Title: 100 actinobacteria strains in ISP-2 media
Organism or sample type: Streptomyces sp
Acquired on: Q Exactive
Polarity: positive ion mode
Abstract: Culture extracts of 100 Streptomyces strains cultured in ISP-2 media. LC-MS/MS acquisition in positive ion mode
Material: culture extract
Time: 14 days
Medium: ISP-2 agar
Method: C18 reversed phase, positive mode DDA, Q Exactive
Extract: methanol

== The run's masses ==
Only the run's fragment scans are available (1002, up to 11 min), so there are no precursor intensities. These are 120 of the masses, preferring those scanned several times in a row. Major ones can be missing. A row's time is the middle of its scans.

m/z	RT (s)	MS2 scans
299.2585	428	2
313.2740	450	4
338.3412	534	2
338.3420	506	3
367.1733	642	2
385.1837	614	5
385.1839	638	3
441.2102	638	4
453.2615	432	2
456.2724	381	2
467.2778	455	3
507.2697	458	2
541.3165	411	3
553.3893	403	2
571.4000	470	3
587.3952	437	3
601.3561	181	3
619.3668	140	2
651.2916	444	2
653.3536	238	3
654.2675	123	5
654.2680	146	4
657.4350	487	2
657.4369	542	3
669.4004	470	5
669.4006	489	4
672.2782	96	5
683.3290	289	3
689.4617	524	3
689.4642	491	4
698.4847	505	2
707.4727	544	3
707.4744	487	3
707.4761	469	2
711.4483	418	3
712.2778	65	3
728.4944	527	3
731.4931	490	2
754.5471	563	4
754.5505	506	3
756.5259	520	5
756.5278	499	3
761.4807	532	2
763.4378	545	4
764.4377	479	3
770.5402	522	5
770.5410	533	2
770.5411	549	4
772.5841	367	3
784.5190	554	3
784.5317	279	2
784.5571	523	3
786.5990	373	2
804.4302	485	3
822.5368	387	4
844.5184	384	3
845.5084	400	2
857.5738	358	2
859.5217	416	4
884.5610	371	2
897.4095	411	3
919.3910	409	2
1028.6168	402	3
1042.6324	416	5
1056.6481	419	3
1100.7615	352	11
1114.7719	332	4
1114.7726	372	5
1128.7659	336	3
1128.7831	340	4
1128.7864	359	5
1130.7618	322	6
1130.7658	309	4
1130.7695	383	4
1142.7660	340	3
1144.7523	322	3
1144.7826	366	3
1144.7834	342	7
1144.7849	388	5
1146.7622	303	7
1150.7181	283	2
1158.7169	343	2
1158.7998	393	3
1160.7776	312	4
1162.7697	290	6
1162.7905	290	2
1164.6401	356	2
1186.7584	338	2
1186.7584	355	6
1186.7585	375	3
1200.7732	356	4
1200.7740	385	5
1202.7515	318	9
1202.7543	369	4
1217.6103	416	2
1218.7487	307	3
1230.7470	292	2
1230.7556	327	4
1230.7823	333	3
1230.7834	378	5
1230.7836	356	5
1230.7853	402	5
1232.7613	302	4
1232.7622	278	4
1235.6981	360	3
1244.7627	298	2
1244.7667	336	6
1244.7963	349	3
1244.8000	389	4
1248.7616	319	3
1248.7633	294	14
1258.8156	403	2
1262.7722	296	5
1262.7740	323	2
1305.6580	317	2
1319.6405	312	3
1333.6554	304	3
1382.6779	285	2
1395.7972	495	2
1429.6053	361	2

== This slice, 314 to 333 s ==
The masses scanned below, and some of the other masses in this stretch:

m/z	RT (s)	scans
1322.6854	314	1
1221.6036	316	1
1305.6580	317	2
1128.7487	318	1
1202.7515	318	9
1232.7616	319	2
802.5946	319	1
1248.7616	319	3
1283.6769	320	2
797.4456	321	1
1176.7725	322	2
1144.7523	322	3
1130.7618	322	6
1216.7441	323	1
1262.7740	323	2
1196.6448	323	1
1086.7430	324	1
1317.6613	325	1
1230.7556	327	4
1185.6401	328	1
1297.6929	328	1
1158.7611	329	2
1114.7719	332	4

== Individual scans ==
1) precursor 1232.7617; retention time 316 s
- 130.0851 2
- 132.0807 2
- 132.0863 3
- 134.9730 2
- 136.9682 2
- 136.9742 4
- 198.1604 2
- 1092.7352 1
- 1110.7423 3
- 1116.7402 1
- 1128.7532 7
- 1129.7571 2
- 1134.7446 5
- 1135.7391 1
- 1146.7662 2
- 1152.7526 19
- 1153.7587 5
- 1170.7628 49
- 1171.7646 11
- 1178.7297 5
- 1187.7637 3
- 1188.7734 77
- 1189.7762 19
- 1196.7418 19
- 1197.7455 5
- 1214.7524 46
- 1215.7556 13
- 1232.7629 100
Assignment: Ion C62H110N3O21+, likely [M+H]+ of C62H109N3O21; structure open. Confidence 0.80.
Fragment ions:
- m/z 1128.7532 C59H106N3O17+
- m/z 1152.7526 C61H106N3O17+
- m/z 1170.7628 C61H108N3O18+
- m/z 1178.7297 C62H104N3O18+
- m/z 1188.7734 C61H110N3O19+
- m/z 1196.7418 C62H106N3O19+
- m/z 1214.7524 C62H108N3O20+
- m/z 1232.7629 C62H110N3O21+ (precursor)
Candidates for C62H109N3O21 [M+H]+, with the chance of each:
- 0.10 CN=C(N)NCCCC=CCCCC(C)CC(C)C1OC(=O)C(C)C(O)CCC(C)C(O)CC(O)C(C)C(O)CCC(C)C(O)CC2(O)OC(CC(OC(=O)CC(O)O)CC(O)CC(O)C(C)C(O)C=CC=CC1C)CC(OC(=O)CC(=O)O)C2O
- 0.90 not listed

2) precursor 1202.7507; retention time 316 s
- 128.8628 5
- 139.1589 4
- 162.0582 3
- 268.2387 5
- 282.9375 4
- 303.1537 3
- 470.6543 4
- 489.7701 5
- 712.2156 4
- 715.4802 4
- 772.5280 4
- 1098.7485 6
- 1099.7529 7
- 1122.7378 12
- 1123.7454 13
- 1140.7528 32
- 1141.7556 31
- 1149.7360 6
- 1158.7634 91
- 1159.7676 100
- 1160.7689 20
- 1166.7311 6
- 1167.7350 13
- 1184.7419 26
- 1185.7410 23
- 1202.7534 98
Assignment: Best ion formula, uncertain: C61H108N3O20+. Confidence 0.54.
Fragment ions:
- m/z 268.2387 C15H30N3O+
- m/z 715.4802 C42H67O9+
- m/z 1122.7378 C60H104N3O16+
- m/z 1140.7528 C60H106N3O17+
- m/z 1158.7634 C60H108N3O18+
- m/z 1166.7311 C61H104N3O18+
- m/z 1167.7350 C61H105N3O18+•
- m/z 1184.7419 C61H106N3O19+
- m/z 1202.7534 C61H108N3O20+ (precursor)

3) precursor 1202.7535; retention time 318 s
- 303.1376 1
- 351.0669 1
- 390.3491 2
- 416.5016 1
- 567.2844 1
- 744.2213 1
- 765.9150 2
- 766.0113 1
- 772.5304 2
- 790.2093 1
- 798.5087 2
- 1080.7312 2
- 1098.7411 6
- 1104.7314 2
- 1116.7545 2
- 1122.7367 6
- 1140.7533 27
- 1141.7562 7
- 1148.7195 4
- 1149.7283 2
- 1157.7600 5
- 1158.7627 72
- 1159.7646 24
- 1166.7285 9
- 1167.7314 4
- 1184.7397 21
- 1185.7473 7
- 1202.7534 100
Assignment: Best ion formula, uncertain: C61H108N3O20+. Confidence 0.54.
Fragment ions:
- m/z 1098.7411 C58H104N3O16+
- m/z 1140.7533 C60H106N3O17+
- m/z 1148.7195 C61H102N3O17+
- m/z 1158.7627 C60H108N3O18+
- m/z 1166.7285 C61H104N3O18+
- m/z 1184.7397 C61H106N3O19+
- m/z 1202.7534 C61H108N3O20+ (precursor)

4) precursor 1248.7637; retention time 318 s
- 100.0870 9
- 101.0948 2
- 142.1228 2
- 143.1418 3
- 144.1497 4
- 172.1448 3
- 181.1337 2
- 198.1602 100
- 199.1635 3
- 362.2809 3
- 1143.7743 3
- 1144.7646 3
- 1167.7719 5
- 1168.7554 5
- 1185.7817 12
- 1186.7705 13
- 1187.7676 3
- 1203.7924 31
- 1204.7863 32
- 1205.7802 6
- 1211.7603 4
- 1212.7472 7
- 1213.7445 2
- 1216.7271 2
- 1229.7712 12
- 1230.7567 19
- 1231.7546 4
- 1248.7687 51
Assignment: Neutral losses: H2O to 1230.7567. Fragments with one fitting formula: 100.0870 C4H10N3+.

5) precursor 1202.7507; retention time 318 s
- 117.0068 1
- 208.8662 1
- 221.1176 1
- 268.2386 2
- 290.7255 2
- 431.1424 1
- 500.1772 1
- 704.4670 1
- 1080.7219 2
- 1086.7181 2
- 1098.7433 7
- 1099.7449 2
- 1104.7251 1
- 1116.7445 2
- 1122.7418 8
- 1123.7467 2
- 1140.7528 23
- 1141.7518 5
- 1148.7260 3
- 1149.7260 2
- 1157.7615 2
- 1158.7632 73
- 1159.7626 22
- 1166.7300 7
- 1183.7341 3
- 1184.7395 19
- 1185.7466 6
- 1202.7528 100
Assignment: Best ion formula, uncertain: C61H108N3O20+. Confidence 0.54.
Fragment ions:
- m/z 1098.7433 C58H104N3O16+
- m/z 1122.7418 C60H104N3O16+
- m/z 1140.7528 C60H106N3O17+
- m/z 1148.7260 C61H102N3O17+
- m/z 1158.7632 C60H108N3O18+
- m/z 1166.7300 C61H104N3O18+
- m/z 1184.7395 C61H106N3O19+
- m/z 1202.7528 C61H108N3O20+ (precursor)

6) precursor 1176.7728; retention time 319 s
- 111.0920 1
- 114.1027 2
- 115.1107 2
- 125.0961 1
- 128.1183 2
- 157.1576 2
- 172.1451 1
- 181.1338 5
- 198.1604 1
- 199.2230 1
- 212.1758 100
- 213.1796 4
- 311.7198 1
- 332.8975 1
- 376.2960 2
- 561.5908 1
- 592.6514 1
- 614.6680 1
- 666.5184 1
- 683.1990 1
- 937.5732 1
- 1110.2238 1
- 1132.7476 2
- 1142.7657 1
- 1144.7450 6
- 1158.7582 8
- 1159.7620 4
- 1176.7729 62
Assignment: Best ion formula, uncertain: C60H103N11NaO11+. Confidence 0.55.
Fragment ions:
- m/z 181.1338 C10H17N2O+
- m/z 212.1758 C11H22N3O+
- m/z 1144.7450 C59H99N11NaO10+
- m/z 1158.7582 C60H101N11NaO10+
- m/z 1176.7729 C60H103N11NaO11+ (precursor)

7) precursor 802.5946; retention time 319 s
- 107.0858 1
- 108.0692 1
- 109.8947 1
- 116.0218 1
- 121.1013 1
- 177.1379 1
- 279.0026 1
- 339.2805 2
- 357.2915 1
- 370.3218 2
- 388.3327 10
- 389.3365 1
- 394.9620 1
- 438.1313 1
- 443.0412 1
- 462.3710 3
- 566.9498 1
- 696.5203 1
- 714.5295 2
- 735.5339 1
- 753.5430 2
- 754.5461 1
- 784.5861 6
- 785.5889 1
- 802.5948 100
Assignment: Neutral losses: H2O to 784.5861. Fragments with one fitting formula: 121.1013 C9H13+, 107.0858 C8H11+.

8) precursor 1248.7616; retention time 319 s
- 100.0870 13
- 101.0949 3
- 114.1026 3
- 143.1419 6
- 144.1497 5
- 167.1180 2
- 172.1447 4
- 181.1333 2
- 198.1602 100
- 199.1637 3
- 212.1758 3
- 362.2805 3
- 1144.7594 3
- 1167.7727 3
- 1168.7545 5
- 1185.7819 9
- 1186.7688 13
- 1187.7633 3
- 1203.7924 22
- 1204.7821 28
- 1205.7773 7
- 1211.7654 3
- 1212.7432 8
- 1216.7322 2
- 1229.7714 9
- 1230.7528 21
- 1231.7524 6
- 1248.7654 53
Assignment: Neutral losses: H2O to 1230.7528. Fragments with one fitting formula: 100.0870 C4H10N3+.

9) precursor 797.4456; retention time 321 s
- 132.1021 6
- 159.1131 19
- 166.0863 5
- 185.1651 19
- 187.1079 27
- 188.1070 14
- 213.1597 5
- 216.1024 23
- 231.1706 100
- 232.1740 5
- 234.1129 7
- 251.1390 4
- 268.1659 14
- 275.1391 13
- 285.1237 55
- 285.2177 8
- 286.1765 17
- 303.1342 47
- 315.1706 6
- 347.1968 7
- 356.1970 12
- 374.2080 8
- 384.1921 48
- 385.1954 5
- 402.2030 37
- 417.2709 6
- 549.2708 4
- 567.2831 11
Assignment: Fragments with one fitting formula: 159.1131 C7H15N2O2+, 132.1021 C6H14NO2+.

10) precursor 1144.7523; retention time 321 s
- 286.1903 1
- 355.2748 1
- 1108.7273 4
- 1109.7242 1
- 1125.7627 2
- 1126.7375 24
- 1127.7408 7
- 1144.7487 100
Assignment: Best ion formula, uncertain: C59H106N3O18+. A better scan would help confirm this. Confidence 0.72.
Fragment ions:
- m/z 1108.7273 C59H102N3O16+
- m/z 1126.7375 C59H104N3O17+
- m/z 1144.7487 C59H106N3O18+ (precursor)
Candidates for C59H105N3O18 [M+H]+, with the chance of each:
- 0.17 CN=C(N)NCCCC=CCCCC(C)CC(C)C1OC(=O)C(C)C(O)CCC(C)C(O)CC(O)C(C)C(O)CCC(C)C(O)CC2(O)OC(CC(O)CC(OC(=O)CC(=O)O)CC(O)C(C)C(O)C=CC=CC1C)CC(O)C2O
- 0.09 Antibiotic AK 15-2, CNC(=N)NCCCC=CCCCC(C)CC(C)C1CC=CC=CC(O)C(C)C(O)CC(O)CC(OC(=O)CC(=O)O)CC2CC(O)C(O)C(O)(CC(O)C(C)CCC(O)C(C)C(O)C(C)C(O)C(C)CCC(O)C(C)C(=O)O1)O2
- 0.07 CNC(=N)NCCCC=CCCCC(C)CC(C)C1OC(=O)C(C)C(O)CCC(C)C(O)CC(O)C(C)C(O)CCC(C)C(O)CC2(O)OC(CC(OC(=O)CC(=O)O)CC(O)CC(O)C(C)C(O)C=CC=CC1C)CC(O)C2O
- 0.05 CN=C(N)NCCCC=CCCCC(C)CC(C)C1OC(=O)C(C)C(O)CCC(C)C(O)C(C)C(O)C(C)C(O)CCCC(O)CC2(O)OC(CC(OC(=O)CC(=O)O)CC(O)CC(O)C(C)C(O)C=CC=CC1C)CC(O)C2O
- 0.05 CC1=CCCC(C)C(C(C)CC(C)CCCC=CCCCN=C(N)N)OC(=O)C(C)C(O)C=CC(C)C(O)C(C)C(O)C(C)C(O)CCCC(O)CC2(O)OC(CC(OC(=O)CC(=O)O)CC(O)CC(O)C(C)C1O)CC(O)C2O
- 0.57 not listed

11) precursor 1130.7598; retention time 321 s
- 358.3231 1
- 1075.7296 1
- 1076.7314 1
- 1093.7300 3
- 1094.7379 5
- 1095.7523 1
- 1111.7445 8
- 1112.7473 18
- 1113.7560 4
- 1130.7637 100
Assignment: Neutral losses: H2O to 1112.7473, 2 H2O to 1094.7379.

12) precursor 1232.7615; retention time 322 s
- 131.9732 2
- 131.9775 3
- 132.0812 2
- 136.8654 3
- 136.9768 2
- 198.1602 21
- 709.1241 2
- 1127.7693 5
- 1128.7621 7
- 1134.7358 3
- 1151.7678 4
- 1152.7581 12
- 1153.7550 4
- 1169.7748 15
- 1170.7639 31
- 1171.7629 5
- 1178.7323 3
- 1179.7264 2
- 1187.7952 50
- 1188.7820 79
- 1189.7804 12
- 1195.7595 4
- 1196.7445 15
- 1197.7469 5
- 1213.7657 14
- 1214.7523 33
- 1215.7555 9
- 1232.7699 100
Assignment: Ion C62H110N3O21+, likely [M+H]+ of C62H109N3O21; structure open.

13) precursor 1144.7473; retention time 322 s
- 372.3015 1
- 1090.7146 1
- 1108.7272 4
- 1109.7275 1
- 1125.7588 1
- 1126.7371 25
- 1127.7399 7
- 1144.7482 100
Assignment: Ion C59H106N3O18+, likely [M+H]+ of C59H105N3O18; structure open. Confidence 0.74. Likely class: Macrolides and analogues.
Fragment ions:
- m/z 1108.7272 C59H102N3O16+
- m/z 1126.7371 C59H104N3O17+
- m/z 1144.7482 C59H106N3O18+ (precursor)
Candidates for C59H105N3O18 [M+H]+, with the chance of each:
- 0.26 CN=C(N)NCCCC=CCCCC(C)CC(C)C1OC(=O)C(C)C(O)CCC(C)C(O)CC(O)C(C)C(O)CCC(C)C(O)CC2(O)OC(CC(O)CC(OC(=O)CC(=O)O)CC(O)C(C)C(O)C=CC=CC1C)CC(O)C2O
- 0.14 Antibiotic AK 15-2, CNC(=N)NCCCC=CCCCC(C)CC(C)C1CC=CC=CC(O)C(C)C(O)CC(O)CC(OC(=O)CC(=O)O)CC2CC(O)C(O)C(O)(CC(O)C(C)CCC(O)C(C)C(O)C(C)C(O)C(C)CCC(O)C(C)C(=O)O1)O2
- 0.12 CNC(=N)NCCCC=CCCCC(C)CC(C)C1OC(=O)C(C)C(O)CCC(C)C(O)CC(O)C(C)C(O)CCC(C)C(O)CC2(O)OC(CC(OC(=O)CC(=O)O)CC(O)CC(O)C(C)C(O)C=CC=CC1C)CC(O)C2O
- 0.08 CN=C(N)NCCCC=CCCCC(C)CC(C)C1OC(=O)C(C)C(O)CCC(C)C(O)C(C)C(O)C(C)C(O)CCCC(O)CC2(O)OC(CC(OC(=O)CC(=O)O)CC(O)CC(O)C(C)C(O)C=CC=CC1C)CC(O)C2O
- 0.07 CC1=CCCC(C)C(C(C)CC(C)CCCC=CCCCN=C(N)N)OC(=O)C(C)C(O)C=CC(C)C(O)C(C)C(O)C(C)C(O)CCCC(O)CC2(O)OC(CC(OC(=O)CC(=O)O)CC(O)CC(O)C(C)C1O)CC(O)C2O
- 0.33 not listed

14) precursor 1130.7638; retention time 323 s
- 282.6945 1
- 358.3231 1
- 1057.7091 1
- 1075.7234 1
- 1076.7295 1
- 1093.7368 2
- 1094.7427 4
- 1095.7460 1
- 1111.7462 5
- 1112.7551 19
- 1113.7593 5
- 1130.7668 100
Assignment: Neutral losses: H2O to 1112.7551, 2 H2O to 1094.7427.

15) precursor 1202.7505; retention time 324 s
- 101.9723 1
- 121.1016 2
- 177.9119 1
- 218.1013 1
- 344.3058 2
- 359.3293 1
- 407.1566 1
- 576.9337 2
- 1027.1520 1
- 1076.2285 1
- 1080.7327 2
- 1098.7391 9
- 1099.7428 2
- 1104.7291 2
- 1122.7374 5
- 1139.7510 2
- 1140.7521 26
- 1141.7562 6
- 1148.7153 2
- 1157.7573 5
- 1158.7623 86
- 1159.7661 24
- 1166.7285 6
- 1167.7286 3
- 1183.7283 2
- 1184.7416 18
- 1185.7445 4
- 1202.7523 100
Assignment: Best ion formula, uncertain: C61H108N3O20+. Confidence 0.54.
Fragment ions:
- m/z 1098.7391 C58H104N3O16+
- m/z 1122.7374 C60H104N3O16+
- m/z 1140.7521 C60H106N3O17+
- m/z 1158.7623 C60H108N3O18+
- m/z 1166.7285 C61H104N3O18+
- m/z 1184.7416 C61H106N3O19+
- m/z 1202.7523 C61H108N3O20+ (precursor)

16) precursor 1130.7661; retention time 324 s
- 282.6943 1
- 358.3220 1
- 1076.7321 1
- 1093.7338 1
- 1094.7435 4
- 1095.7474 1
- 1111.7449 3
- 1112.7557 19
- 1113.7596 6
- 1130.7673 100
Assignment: Neutral losses: H2O to 1112.7557, 2 H2O to 1094.7435.

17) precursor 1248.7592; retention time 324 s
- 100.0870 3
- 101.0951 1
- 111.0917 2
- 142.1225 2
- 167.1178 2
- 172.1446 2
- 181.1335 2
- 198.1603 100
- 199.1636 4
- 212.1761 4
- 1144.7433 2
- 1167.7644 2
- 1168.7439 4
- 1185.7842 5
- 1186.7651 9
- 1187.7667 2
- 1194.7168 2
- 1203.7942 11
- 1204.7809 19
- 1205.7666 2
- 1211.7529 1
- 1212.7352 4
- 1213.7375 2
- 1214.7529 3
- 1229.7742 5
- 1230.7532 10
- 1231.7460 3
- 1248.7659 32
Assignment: Best ion formula, uncertain: C62H110N3O22+. This ion alone may not settle the call. Confidence 0.70.
Fragment ions:
- m/z 198.1603 C10H20N3O+
- m/z 212.1761 C11H22N3O+
- m/z 1212.7352 C62H106N3O20+
- m/z 1230.7532 C62H108N3O21+
- m/z 1248.7659 C62H110N3O22+ (precursor)

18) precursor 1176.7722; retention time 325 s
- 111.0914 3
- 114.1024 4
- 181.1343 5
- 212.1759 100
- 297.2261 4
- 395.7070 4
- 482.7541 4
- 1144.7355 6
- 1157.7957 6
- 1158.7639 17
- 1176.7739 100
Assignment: Best ion formula, uncertain: C60H103N11NaO11+. Confidence 0.55.
Fragment ions:
- m/z 181.1343 C10H17N2O+
- m/z 212.1759 C11H22N3O+
- m/z 1158.7639 C60H101N11NaO10+
- m/z 1176.7739 C60H103N11NaO11+ (precursor)

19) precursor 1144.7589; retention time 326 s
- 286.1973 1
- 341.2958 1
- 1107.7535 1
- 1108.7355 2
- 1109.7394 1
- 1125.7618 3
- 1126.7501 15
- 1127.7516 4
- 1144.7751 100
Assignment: Neutral losses: H2O to 1126.7501, 2 H2O to 1108.7355.

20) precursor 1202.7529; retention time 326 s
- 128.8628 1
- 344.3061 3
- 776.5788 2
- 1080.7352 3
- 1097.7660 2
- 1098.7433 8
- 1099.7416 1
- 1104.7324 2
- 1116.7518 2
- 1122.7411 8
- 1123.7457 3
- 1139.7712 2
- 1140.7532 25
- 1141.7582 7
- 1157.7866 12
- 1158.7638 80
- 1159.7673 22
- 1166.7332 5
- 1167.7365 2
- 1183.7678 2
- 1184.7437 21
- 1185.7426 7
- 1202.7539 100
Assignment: Best ion formula, uncertain: C61H108N3O20+. Confidence 0.54.
Fragment ions:
- m/z 1098.7433 C58H104N3O16+
- m/z 1122.7411 C60H104N3O16+
- m/z 1140.7532 C60H106N3O17+
- m/z 1158.7638 C60H108N3O18+
- m/z 1166.7332 C61H104N3O18+
- m/z 1184.7437 C61H106N3O19+
- m/z 1202.7539 C61H108N3O20+ (precursor)

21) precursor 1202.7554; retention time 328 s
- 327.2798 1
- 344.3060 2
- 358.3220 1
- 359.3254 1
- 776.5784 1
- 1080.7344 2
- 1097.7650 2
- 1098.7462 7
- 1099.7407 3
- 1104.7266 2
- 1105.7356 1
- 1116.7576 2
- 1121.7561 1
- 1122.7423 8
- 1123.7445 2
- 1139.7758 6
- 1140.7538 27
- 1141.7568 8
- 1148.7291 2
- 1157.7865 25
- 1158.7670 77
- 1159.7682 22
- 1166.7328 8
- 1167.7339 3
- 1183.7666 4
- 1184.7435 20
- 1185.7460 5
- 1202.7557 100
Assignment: Best ion formula, uncertain: C61H108N3O20+. Confidence 0.54.
Fragment ions:
- m/z 1122.7423 C60H104N3O16+
- m/z 1140.7538 C60H106N3O17+
- m/z 1158.7670 C60H108N3O18+
- m/z 1166.7328 C61H104N3O18+
- m/z 1184.7435 C61H106N3O19+
- m/z 1202.7557 C61H108N3O20+ (precursor)

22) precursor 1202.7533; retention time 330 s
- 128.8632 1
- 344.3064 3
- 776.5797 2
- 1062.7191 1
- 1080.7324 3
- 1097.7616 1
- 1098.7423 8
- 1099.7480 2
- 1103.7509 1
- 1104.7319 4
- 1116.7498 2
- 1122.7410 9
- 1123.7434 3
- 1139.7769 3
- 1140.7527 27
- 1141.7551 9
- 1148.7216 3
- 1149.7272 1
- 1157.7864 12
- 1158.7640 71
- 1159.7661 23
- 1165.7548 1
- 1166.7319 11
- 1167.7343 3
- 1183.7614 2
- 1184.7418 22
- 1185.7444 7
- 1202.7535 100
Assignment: Best ion formula, uncertain: C61H108N3O20+. Confidence 0.54.
Fragment ions:
- m/z 1098.7423 C58H104N3O16+
- m/z 1122.7410 C60H104N3O16+
- m/z 1140.7527 C60H106N3O17+
- m/z 1148.7216 C61H102N3O17+
- m/z 1158.7640 C60H108N3O18+
- m/z 1166.7319 C61H104N3O18+
- m/z 1184.7418 C61H106N3O19+
- m/z 1202.7535 C61H108N3O20+ (precursor)

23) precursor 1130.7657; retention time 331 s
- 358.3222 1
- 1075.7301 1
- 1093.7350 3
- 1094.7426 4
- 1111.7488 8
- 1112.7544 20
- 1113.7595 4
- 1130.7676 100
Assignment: Neutral losses: H2O to 1112.7544, 2 H2O to 1094.7426.

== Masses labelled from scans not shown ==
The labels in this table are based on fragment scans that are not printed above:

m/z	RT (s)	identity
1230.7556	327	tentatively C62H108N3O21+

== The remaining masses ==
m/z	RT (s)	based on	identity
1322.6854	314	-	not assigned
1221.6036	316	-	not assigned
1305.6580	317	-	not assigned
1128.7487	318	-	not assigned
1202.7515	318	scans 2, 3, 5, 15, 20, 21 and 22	tentatively C61H108N3O20+
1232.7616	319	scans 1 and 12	probably C62H109N3O21 [M+H]+
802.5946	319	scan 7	not assigned
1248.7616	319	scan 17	tentatively C62H110N3O22+
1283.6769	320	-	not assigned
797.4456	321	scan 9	not assigned
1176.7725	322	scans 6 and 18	tentatively C60H103N11NaO11+
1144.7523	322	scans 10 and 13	probably C59H105N3O18 [M+H]+
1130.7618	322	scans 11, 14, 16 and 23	not assigned
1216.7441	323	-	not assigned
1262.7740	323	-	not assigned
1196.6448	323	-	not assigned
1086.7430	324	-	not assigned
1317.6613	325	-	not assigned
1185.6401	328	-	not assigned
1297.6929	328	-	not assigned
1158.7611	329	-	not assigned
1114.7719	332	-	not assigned